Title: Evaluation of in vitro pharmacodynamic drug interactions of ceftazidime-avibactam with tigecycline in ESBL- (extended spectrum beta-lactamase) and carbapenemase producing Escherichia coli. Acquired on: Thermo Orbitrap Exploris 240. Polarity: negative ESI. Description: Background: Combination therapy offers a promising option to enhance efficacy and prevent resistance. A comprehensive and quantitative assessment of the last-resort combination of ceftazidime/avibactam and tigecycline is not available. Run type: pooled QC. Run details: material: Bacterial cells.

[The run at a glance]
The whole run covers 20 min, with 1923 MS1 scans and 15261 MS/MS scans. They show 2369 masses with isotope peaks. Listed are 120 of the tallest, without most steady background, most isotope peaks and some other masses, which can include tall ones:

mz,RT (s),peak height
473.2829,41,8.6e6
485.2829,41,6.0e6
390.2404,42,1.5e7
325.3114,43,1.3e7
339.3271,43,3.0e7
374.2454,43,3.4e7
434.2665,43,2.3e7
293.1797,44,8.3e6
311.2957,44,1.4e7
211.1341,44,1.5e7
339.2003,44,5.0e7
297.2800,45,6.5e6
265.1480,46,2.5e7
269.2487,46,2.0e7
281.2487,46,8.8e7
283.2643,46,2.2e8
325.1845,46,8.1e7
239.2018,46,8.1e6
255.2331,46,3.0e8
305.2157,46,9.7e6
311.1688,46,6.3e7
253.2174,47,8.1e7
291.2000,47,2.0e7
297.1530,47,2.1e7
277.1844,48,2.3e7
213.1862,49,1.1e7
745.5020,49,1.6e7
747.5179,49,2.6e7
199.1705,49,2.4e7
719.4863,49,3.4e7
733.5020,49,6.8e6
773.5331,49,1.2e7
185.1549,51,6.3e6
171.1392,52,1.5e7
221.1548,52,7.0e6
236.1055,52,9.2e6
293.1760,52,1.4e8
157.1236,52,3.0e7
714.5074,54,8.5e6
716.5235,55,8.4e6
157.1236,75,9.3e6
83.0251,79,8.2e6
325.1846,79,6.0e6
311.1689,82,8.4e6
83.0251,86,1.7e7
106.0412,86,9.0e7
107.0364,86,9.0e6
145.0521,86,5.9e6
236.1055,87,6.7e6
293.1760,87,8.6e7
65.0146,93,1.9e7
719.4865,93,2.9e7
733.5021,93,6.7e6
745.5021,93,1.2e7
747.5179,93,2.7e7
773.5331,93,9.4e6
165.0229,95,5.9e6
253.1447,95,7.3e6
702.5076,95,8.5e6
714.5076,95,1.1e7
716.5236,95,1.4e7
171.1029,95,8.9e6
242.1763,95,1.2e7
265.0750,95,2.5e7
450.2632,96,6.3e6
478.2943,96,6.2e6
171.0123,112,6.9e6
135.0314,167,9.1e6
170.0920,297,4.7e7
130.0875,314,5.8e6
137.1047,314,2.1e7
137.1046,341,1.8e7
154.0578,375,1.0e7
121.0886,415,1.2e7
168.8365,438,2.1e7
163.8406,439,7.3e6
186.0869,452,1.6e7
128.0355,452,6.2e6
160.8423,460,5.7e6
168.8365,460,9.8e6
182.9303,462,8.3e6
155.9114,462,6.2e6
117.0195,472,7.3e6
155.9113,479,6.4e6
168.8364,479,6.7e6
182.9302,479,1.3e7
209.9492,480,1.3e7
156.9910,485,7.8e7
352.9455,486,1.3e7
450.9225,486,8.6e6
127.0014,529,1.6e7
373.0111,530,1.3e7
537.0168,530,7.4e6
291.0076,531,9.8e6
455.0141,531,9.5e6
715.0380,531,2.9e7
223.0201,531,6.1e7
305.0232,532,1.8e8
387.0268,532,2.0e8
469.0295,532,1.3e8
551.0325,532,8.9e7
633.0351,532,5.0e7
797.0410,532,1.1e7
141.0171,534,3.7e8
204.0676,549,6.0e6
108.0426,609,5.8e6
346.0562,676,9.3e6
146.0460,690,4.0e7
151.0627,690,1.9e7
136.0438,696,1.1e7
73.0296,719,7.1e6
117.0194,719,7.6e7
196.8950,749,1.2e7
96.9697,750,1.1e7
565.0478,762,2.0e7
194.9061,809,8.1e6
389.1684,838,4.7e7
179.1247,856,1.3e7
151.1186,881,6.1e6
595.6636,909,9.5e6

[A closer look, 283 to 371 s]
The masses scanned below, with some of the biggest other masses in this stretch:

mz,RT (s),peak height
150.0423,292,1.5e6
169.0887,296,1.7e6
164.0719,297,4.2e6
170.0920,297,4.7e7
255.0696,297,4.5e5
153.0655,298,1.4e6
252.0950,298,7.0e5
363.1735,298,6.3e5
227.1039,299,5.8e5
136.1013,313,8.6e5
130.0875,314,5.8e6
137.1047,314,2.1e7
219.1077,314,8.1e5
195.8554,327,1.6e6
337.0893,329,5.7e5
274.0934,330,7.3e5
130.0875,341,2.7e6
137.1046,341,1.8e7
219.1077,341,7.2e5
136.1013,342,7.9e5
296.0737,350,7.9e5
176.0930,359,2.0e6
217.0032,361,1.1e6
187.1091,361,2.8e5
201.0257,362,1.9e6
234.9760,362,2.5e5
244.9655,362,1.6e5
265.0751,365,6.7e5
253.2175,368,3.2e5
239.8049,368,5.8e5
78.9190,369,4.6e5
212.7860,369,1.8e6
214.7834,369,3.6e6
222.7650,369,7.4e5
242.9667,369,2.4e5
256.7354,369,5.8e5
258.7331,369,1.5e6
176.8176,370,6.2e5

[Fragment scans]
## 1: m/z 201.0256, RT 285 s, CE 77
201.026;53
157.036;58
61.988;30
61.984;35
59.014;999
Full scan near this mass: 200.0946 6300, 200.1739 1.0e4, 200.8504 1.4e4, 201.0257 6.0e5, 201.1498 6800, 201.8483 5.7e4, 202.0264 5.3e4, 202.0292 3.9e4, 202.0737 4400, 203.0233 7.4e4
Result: Tentative formulas, best first: C5H13O4S2- 0.11.

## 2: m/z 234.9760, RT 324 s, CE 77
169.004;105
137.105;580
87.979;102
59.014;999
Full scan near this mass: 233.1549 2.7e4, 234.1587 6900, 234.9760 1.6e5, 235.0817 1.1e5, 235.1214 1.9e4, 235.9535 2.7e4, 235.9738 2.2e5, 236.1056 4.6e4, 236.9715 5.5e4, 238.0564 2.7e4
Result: Likely inorganic or metal-containing ion. A better scan would help confirm this.

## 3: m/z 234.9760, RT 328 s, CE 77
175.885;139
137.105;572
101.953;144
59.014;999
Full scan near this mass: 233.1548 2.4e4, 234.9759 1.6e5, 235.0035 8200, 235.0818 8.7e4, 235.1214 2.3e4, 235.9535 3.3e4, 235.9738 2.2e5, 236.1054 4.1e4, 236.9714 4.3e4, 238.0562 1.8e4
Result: Likely inorganic or metal-containing ion. A better scan would help confirm this.

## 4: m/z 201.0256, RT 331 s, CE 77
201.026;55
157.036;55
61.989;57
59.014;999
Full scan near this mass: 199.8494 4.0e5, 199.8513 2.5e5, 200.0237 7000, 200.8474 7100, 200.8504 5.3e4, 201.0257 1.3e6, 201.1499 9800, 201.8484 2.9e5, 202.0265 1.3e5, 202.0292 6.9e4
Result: Tentative formulas, best first: C5H13O4S2- 0.11.

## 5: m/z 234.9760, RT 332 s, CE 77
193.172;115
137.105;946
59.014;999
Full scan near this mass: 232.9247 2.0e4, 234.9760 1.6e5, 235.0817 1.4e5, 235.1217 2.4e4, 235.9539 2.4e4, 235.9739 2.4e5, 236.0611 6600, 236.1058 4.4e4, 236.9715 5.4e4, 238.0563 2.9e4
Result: Likely inorganic or metal-containing ion. A better scan would help confirm this. The spectrum may be mixed.

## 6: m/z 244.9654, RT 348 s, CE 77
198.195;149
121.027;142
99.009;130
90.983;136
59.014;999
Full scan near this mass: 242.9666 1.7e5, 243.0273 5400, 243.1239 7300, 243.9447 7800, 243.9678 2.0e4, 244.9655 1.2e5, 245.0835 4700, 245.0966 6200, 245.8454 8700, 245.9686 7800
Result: Unknown.

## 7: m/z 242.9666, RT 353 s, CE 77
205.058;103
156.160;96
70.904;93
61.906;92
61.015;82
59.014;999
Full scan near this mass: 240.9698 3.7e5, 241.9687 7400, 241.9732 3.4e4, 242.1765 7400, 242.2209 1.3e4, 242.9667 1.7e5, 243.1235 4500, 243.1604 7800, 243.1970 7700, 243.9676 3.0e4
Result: Best ion formula, uncertain: C9H8BrO3-. A better scan would help confirm this.

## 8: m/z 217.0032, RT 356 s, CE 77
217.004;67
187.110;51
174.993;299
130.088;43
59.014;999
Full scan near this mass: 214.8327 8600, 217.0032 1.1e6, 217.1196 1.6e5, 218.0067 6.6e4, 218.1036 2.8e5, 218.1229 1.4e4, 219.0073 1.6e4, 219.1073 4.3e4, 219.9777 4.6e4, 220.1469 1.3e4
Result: Likely formula C3H8O6S ([M+HCOO]-, ion C4H9O8S-). Another ion of the same compound would help confirm this.

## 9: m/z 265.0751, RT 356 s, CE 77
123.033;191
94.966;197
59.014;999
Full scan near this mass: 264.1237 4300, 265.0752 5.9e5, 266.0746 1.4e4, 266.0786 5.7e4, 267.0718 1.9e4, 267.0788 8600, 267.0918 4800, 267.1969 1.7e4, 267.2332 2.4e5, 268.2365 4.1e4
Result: The ion is C10H17O6S-. A better scan would help confirm this.

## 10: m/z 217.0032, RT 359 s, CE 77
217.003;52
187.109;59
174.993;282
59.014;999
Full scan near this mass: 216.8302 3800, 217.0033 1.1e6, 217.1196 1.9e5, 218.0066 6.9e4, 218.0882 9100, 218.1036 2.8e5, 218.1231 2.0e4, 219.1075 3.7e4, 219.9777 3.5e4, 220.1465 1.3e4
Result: Best ion formula, uncertain: C4H9O8S-. Another ion of the same compound would help confirm this.

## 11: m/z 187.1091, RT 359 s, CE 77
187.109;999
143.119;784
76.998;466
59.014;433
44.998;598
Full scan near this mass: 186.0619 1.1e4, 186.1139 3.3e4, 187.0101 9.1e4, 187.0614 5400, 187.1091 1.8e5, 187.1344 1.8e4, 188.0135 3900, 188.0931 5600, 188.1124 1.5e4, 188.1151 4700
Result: Fragments: 143.119 C7H15N2O-, 59.014 C2H3O2-, 44.998 CHO2-. Likely formula C8H16N2O3 ([M-H]-, ion C8H15N2O3-).

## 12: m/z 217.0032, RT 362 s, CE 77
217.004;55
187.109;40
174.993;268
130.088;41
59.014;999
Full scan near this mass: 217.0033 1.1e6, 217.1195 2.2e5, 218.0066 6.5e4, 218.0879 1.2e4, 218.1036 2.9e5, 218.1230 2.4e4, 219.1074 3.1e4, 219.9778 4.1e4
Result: Best ion formula, uncertain: C4H9O8S-. Another ion of the same compound would help confirm this.

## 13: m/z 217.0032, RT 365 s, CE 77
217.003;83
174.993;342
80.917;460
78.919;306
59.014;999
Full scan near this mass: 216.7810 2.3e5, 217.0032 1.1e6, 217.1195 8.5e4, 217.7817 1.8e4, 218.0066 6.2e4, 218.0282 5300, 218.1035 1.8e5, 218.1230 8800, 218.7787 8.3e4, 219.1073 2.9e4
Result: Best ion formula, uncertain: C4H9O8S-. Another ion of the same compound would help confirm this.

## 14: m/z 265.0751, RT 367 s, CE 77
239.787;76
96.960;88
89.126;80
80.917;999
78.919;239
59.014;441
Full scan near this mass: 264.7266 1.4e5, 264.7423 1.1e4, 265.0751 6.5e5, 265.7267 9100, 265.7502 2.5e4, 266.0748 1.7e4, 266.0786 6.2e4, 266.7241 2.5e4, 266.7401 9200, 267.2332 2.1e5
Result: Best ion formula, uncertain: C10H17O6S-. A better scan would help confirm this. Some main peaks are unassigned, so the spectrum may be mixed.

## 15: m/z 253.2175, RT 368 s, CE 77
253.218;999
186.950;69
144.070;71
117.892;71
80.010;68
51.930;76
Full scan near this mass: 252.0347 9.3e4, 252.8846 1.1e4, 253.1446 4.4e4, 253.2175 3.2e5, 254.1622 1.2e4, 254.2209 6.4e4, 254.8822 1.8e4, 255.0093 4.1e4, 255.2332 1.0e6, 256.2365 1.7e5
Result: Best ion formula, uncertain: C16H29O2-.

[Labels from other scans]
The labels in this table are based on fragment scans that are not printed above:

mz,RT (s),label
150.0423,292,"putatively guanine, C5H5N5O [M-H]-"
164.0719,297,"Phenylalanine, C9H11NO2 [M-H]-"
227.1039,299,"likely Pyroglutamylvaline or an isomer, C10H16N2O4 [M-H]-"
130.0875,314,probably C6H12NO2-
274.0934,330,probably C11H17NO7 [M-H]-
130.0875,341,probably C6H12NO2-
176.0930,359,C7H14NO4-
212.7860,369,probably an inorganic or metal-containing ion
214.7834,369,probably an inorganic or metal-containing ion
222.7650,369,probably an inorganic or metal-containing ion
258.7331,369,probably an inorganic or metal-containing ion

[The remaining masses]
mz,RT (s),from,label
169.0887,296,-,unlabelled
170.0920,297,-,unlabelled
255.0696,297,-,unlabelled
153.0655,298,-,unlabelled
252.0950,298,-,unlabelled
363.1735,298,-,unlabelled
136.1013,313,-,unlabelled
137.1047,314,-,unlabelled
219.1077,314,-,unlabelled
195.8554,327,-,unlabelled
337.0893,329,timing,probably [M+NO3]- of the molecule that gives 274.0934 (C11H17NO7)
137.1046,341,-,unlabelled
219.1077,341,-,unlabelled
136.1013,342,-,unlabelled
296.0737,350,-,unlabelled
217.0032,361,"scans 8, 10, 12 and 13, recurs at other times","probably C3H8O6S [M+HCOO]- (perhaps background, or a peak's tail)"
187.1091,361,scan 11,probably C8H16N2O3 [M-H]-
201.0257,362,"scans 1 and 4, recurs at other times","unlabelled (perhaps background, or a peak's tail)"
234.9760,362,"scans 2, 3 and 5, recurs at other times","probably an inorganic or metal-containing ion (perhaps background, or a peak's tail)"
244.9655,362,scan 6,unlabelled
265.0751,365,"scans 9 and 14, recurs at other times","probably C10H17O6S- (perhaps background, or a peak's tail)"
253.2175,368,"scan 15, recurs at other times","tentatively C16H29O2- (perhaps background, or a peak's tail)"
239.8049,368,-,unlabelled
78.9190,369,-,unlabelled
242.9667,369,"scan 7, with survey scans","probably an isotope peak of 240.9698, and not the ion that its scan alone suggests"
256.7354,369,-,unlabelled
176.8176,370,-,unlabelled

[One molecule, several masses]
- At 330 s, 2 masses probably come from one molecule, C11H17NO7: 274.0934 [M-H]- and 337.0893 [M+NO3]-.